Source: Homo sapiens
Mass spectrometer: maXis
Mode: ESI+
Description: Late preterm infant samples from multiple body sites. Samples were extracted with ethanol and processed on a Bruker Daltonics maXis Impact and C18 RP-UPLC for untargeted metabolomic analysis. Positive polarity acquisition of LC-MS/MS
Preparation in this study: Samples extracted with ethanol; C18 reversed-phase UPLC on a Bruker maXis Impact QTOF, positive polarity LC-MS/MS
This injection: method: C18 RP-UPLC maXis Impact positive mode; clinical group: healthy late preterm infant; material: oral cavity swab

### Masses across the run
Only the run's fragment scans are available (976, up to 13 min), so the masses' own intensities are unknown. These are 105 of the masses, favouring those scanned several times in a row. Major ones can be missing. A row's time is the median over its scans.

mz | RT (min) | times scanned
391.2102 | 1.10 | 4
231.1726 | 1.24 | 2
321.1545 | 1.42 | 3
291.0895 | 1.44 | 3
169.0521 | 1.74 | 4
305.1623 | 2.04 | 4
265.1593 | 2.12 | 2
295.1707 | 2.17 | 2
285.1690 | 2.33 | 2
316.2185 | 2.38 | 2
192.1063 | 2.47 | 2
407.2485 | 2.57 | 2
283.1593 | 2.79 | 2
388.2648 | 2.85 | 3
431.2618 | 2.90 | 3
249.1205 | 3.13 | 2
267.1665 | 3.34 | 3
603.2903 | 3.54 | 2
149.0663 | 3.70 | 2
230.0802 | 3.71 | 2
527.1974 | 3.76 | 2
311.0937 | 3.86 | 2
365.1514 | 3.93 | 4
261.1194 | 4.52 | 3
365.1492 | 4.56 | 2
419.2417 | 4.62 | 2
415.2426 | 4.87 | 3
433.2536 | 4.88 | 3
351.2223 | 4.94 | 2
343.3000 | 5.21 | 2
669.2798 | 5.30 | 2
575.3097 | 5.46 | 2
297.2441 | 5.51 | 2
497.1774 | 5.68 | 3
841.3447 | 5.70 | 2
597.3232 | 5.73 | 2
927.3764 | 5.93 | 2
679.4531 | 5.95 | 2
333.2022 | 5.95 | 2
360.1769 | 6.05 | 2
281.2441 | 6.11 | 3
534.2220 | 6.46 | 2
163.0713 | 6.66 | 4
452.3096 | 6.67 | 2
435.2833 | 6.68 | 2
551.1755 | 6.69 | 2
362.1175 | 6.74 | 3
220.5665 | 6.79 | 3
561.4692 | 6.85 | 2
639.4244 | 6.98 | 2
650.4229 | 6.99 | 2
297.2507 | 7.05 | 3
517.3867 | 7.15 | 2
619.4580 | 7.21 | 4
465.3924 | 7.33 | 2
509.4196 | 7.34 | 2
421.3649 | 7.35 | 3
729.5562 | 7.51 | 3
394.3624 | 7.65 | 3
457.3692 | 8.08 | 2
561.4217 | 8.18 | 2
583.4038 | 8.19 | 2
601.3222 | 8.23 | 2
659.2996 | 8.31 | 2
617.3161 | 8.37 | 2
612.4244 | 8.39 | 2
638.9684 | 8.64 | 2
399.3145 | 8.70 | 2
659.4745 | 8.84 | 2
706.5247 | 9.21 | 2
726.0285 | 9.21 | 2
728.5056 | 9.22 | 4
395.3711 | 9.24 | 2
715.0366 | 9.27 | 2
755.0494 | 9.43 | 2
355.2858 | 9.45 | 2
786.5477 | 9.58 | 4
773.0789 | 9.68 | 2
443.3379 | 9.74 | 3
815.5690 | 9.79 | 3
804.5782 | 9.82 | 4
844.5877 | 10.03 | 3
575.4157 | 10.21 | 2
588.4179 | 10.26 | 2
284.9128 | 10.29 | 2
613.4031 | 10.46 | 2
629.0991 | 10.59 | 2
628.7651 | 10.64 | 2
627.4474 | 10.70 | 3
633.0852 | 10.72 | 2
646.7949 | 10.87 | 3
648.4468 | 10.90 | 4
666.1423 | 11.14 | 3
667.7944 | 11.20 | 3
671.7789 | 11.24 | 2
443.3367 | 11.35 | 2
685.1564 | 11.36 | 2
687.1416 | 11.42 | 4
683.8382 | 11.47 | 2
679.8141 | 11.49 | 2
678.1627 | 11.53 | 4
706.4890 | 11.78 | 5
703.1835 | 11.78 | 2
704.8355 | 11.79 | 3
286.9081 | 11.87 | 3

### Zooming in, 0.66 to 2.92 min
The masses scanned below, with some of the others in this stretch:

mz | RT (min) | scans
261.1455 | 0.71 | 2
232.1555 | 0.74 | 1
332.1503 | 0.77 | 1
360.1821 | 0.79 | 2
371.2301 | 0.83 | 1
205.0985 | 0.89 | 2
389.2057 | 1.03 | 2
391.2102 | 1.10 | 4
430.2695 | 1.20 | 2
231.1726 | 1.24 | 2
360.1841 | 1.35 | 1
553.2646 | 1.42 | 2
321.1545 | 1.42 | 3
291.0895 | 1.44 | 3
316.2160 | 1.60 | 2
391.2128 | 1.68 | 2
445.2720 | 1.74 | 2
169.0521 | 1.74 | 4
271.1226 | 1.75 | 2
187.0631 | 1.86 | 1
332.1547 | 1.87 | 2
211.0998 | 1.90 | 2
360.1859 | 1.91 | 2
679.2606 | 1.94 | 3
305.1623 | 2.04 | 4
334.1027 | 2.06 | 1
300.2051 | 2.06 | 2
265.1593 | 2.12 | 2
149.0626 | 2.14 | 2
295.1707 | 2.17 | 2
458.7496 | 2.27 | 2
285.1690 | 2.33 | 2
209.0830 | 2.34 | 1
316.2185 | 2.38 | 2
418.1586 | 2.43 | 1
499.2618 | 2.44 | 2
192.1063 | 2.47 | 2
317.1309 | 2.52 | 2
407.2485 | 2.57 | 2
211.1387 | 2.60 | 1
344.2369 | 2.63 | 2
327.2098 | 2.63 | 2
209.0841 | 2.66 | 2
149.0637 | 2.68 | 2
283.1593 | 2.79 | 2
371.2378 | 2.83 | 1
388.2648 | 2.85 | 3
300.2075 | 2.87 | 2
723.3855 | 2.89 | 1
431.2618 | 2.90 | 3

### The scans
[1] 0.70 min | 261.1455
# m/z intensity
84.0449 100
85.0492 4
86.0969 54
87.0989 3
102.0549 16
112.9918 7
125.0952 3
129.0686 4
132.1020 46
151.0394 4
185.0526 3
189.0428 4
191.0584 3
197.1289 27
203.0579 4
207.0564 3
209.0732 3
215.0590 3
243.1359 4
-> Ion C11H21N2O5+, likely [M+H]+ of C11H20N2O5; structure open. (p = 0.99).
Candidates for C11H20N2O5 [M+H]+, with the chance of each:
- Glu-Leu, CC(C)CC(NC(=O)C(N)CCC(=O)O)C(=O)O 0.50
- glutamylisoleucine, CCC(C)C(NC(=O)C(N)CCC(=O)O)C(=O)O 0.04
- other 0.46
Peaks:
- m/z 197.1289 C10H17N2O2+ (CH2O2 + H2O lost)
- m/z 132.1020 C6H14NO2+
- m/z 102.0549 C4H8NO2+
- m/z 86.0969 C5H12N+
- m/z 84.0449 C4H6NO+

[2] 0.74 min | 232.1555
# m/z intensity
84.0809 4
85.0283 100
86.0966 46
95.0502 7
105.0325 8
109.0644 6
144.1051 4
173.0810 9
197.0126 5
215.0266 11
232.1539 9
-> The ion is C11H22NO4+. (p = 1.00).
Peaks:
- m/z 232.1539 C11H22NO4+ precursor
- m/z 173.0810 C8H13O4+ (C3H9N lost)
- m/z 109.0644 C7H9O+
- m/z 105.0325 C7H5O+
- m/z 95.0502 C6H7O+
- m/z 86.0966 C5H12N+
- m/z 85.0283 C4H5O2+
- m/z 84.0809 C5H10N+

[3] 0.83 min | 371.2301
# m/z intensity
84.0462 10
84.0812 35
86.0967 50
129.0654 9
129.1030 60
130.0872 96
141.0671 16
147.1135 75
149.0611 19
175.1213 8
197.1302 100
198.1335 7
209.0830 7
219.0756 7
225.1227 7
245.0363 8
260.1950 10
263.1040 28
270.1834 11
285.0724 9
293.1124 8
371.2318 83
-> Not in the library, but it fragments like PyroGlu-Pro-Lys (NCCCCC(NC(=O)C1CCCN1C(=O)C1CCC(=O)N1)C(=O)O) offset by +16.0313 = +CH4. (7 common, 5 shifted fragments) That gives C17H30N4O5 ([M+H]+). The link is tentative.
Peaks:
- m/z 371.2318 C17H31N4O5+ precursor
- m/z 260.1950 C12H26N3O3+
- m/z 225.1227 C11H17N2O3+
- m/z 197.1302 C10H17N2O2+
- m/z 147.1135 C6H15N2O2+
- m/z 130.0872 C6H12NO2+
- m/z 129.1030 C6H13N2O+
- m/z 86.0967 C5H12N+
- m/z 84.0812 C5H10N+
- m/z 84.0462 C4H6NO+

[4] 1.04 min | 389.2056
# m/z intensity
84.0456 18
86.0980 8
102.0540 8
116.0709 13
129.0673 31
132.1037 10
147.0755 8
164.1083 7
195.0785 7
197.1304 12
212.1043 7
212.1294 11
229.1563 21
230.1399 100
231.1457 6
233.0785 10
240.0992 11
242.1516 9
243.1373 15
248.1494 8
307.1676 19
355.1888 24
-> Ion C16H29N4O7+, likely [M+H]+ of C16H28N4O7; structure open. (p = 0.87).
Candidates for C16H28N4O7 [M+H]+, with the chance of each:
- Glu-Gln-Leu, CC(C)CC(NC(=O)C(CCC(N)=O)NC(=O)C(N)CCC(=O)O)C(=O)O 0.07
- Gln-Glu-Ile, CCC(C)C(NC(=O)C(CCC(=O)O)NC(=O)C(N)CCC(N)=O)C(=O)O 0.04
- other 0.89
Peaks:
- m/z 248.1494 C11H22NO5+
- m/z 242.1516 C11H20N3O3+
- m/z 240.0992 C10H14N3O4+
- m/z 233.0785 C8H13N2O6+
- m/z 230.1399 C11H20NO4+
- m/z 229.1563 C11H21N2O3+
- m/z 212.1294 C11H18NO3+
- m/z 212.1043 C9H14N3O3+
- m/z 197.1304 C10H17N2O2+
- m/z 164.1083 C10H14NO+
- m/z 147.0755 C5H11N2O3+
- m/z 132.1037 C6H14NO2+
- m/z 129.0673 C5H9N2O2+
- m/z 116.0709 C5H10NO2+
- m/z 102.0540 C4H8NO2+
- m/z 86.0980 C5H12N+
- m/z 84.0456 C4H6NO+

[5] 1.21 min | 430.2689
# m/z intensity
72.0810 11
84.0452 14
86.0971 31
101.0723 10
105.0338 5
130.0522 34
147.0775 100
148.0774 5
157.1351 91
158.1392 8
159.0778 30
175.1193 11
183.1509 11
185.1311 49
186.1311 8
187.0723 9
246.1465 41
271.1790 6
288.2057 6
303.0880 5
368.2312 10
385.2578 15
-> Ion C19H36N5O6+, likely [M+H]+ of C19H35N5O6; structure open. (p = 0.98).
Candidates for C19H35N5O6 [M+H]+, with the chance of each:
- CCC(C)C(NC(=O)C(C)N)C(=O)NC(C(=O)NC(CCC(N)=O)C(=O)O)C(C)C (in silico) 0.06
- CC(C)CC(NC(=O)C(C)N)C(=O)NC(C(=O)NC(CCC(N)=O)C(=O)O)C(C)C (in silico) 0.04
- other 0.90
Peaks:
- m/z 368.2312 C17H30N5O4+ (C2H6O2 lost)
- m/z 246.1465 C10H20N3O4+
- m/z 187.0723 C7H11N2O4+
- m/z 185.1311 C14H17+
- m/z 183.1509 C10H19N2O+
- m/z 175.1193 C6H15N4O2+
- m/z 159.0778 C6H11N2O3+
- m/z 157.1351 C8H17N2O+
- m/z 148.0774 C9H10NO+
- m/z 147.0775 C5H11N2O3+
- m/z 105.0338 C7H5O+
- m/z 101.0723 C4H9N2O+
- m/z 86.0971 C5H12N+
- m/z 84.0452 C4H6NO+
- m/z 72.0810 C4H10N+

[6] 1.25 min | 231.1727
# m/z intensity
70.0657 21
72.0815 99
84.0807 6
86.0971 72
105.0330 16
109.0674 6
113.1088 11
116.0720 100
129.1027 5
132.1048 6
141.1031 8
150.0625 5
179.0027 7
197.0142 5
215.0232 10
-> Ion C11H23N2O3+, likely [M+H]+ of C11H22N2O3; structure open. (p = 0.96).
Peaks:
- m/z 141.1031 C7H13N2O+ (C4H10O2 lost)
- m/z 129.1027 C6H13N2O+
- m/z 116.0720 C5H10NO2+
- m/z 113.1088 C6H13N2+
- m/z 105.0330 C7H5O+
- m/z 86.0971 C5H12N+
- m/z 84.0807 C5H10N+
- m/z 72.0815 C4H10N+
- m/z 70.0657 C4H8N+

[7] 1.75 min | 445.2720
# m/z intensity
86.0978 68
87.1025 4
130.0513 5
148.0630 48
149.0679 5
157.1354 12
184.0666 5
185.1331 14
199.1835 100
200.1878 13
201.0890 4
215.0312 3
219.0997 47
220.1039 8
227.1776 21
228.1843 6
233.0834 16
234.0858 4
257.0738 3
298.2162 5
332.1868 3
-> Ion C20H37N4O7+, likely [M+H]+ of C20H36N4O7; structure open. (p = 1.00).
Peaks:
- m/z 185.1331 C14H17+
- m/z 157.1354 C8H17N2O+
- m/z 130.0513 C5H8NO3+
- m/z 86.0978 C5H12N+

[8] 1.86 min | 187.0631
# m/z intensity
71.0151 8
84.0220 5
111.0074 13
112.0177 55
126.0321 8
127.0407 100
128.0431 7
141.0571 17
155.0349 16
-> Ion C8H11O5+, likely [M+H]+ of C8H10O5; structure open. (p = 0.99).
Candidates for C8H10O5 [M+H]+, with the chance of each:
- COC1=CC(=O)C(OC)(OC)C1=O (in silico) 0.07
- methyl 3,4-dimethoxyfuran-2-carboxylate, COC(=O)c1occ(OC)c1OC 0.06
- Kjellmanianone, COC(=O)C1(O)CC(OC)=CC1=O 0.05
- COC1=CC(=O)C(O)C(OC)C1=O (in silico) 0.03
- other 0.79
Peaks:
- m/z 155.0349 C7H7O4+ (CH4O lost)
- m/z 127.0407 C6H7O3+ (C2H4O2 lost)
- m/z 111.0074 C5H3O3+ (C3H8O2 lost)

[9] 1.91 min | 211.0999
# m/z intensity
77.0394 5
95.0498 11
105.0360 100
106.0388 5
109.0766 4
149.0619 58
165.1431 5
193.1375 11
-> Tentative formulas, best first: C8H19O4S+ 0.24.

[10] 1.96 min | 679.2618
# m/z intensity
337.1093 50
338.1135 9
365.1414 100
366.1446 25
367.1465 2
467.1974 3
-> Tentative formulas, best first: C33H43O15+ 0.45.

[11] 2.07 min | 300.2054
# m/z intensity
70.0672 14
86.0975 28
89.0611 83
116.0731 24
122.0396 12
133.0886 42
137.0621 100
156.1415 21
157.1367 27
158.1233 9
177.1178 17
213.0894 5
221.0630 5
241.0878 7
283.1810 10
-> Best ion formula, uncertain: C12H30NO7+. A better scan would help confirm this. Much of the strong signal is not assigned to this ion.

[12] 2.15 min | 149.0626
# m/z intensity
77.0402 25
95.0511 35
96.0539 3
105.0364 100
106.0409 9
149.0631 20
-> By mass alone: 95.0511 C6H7O+. Tentative formulas, best first: C6H13O2S+ 0.10.

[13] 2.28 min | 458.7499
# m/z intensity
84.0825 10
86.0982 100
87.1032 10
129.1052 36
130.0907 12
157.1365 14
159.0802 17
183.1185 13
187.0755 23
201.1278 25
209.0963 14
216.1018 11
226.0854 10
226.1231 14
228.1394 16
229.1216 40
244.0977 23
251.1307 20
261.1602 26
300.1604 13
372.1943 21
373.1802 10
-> By mass alone: 86.0982 C5H12N+, 84.0825 C5H10N+. Often a marker: 86.0982 (leucine or isoleucine immonium); isomers are possible.

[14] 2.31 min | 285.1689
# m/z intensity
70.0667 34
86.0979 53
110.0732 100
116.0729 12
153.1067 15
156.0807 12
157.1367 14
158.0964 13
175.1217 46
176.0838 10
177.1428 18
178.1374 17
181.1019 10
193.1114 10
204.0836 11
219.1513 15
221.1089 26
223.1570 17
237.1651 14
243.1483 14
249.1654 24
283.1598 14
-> Losses from the precursor: CH4S to 237.1651. By mass alone: 86.0979 C5H12N+, 70.0667 C4H8N+. Often a marker: 86.0979 (leucine or isoleucine immonium), 70.0667 (proline immonium); isomers are possible.

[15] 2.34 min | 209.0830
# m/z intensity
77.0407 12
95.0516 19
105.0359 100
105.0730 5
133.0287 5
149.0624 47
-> Losses from the precursor: C2H4O2 to 149.0624, C5H8O4 to 77.0407. Tentative formulas, best first: C8H17O4S+ 0.12.

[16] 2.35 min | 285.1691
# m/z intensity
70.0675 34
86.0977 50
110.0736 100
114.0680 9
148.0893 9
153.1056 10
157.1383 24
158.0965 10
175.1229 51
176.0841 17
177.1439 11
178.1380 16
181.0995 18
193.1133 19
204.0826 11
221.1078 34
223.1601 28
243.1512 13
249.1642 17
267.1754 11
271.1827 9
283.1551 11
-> By mass alone: 86.0977 C5H12N+. Often a marker: 86.0977 (leucine or isoleucine immonium); isomers are possible.

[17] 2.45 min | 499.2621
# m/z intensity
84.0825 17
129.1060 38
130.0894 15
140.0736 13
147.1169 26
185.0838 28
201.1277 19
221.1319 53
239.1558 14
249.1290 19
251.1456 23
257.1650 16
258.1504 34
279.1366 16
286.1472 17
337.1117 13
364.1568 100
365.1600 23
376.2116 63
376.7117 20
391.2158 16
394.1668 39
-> Best ion formula, uncertain: C20H35N8O7+. The call may need more than this one scan. (p = 0.61).
Peaks:
- m/z 391.2158 C16H31N4O7+
- m/z 364.1568 C11H22N7O7+
- m/z 337.1117 C14H17N4O6+
- m/z 257.1650 C16H21N2O+
- m/z 201.1277 C14H17O+
- m/z 147.1169 C11H15+
- m/z 84.0825 C5H10N+

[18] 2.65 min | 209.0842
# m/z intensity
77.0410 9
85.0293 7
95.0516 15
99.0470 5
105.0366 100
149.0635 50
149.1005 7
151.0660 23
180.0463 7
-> Losses from the precursor: C2H4O2 to 149.0635. By mass alone: 85.0293 C4H5O2+. Tentative formulas, best first: C8H17O4S+ 0.31.

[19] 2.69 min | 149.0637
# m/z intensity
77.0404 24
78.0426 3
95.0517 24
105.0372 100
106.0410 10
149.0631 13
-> Tentative formulas, best first: C6H13O2S+ 0.29.

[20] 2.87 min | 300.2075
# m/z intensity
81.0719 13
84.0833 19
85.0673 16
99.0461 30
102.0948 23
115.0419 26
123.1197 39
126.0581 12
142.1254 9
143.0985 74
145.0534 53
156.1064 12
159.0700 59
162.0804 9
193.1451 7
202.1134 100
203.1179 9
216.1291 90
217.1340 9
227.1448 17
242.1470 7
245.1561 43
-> By mass alone: 99.0461 C5H7O2+, 81.0719 C6H9+. Tentative formulas, best first: C16H31NO2P+ 0.25.

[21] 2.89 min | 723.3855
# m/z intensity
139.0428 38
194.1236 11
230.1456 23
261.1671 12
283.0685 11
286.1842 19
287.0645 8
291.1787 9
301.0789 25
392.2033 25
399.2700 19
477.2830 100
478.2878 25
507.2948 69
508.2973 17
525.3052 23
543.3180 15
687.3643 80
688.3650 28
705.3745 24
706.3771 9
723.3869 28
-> Formula C44H51FN2O6 ([M+H]+), rings plus double bonds: 20. No structure assigned.
Peaks:
- m/z 723.3869 C44H52FN2O6+ precursor
- m/z 705.3745 C44H50FN2O5+ (H2O lost)
- m/z 687.3643 C44H48FN2O4+ (2 H2O lost)
- m/z 543.3180 C38H40FN2+

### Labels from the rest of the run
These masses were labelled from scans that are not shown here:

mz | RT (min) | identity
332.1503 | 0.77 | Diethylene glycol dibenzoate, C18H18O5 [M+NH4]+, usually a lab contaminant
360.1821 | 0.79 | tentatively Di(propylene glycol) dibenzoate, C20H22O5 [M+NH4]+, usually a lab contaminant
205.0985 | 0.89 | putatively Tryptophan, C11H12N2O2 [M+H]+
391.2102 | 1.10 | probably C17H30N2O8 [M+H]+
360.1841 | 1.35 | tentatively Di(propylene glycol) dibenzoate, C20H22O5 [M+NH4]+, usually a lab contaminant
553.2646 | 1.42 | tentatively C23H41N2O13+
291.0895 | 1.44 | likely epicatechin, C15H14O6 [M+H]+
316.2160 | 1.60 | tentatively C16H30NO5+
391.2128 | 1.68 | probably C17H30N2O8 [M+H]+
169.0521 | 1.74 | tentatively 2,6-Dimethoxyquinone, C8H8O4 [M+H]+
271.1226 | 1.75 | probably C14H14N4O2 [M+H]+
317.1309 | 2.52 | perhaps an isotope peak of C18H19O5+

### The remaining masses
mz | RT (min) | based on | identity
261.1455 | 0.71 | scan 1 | probably C11H20N2O5 [M+H]+
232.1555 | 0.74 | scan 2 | C11H22NO4+
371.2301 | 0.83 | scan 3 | probably C17H30N4O5 [M+H]+
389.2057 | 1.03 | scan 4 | probably C16H28N4O7 [M+H]+
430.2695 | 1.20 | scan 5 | probably C19H35N5O6 [M+H]+
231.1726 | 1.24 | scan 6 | probably C11H22N2O3 [M+H]+
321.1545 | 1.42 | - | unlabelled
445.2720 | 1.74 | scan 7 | probably C20H36N4O7 [M+H]+
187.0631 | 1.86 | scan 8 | probably C8H10O5 [M+H]+
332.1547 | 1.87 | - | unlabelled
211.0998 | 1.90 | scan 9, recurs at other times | unlabelled (perhaps background, or a peak's tail)
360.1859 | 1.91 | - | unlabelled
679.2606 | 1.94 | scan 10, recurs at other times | unlabelled (perhaps background, or a peak's tail)
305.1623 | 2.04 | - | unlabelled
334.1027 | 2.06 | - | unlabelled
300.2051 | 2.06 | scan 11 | tentatively C12H30NO7+ (the spectrum may be mixed)
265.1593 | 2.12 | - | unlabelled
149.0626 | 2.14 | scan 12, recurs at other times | unlabelled (perhaps background, or a peak's tail)
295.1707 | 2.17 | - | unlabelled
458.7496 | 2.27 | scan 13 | unlabelled
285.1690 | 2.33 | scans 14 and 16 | unlabelled
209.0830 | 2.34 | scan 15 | unlabelled
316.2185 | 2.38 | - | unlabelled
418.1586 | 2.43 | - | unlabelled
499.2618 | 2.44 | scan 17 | tentatively C20H35N8O7+
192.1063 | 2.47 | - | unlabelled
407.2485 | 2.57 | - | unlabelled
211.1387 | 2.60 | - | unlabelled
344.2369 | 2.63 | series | likely a PEG-type polymer or detergent, in a series 44.026 Da apart in neutral mass
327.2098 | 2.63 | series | likely a PEG-type polymer or detergent, in a series 44.026 Da apart in neutral mass
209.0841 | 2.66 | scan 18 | unlabelled
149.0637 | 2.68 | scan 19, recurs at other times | unlabelled (perhaps background, or a peak's tail)
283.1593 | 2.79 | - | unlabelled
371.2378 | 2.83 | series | likely a PEG-type polymer or detergent, in a series 44.026 Da apart in neutral mass
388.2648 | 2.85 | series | likely a PEG-type polymer or detergent, in a series 44.026 Da apart in neutral mass
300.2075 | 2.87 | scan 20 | unlabelled
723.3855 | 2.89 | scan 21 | probably C44H51FN2O6 [M+H]+
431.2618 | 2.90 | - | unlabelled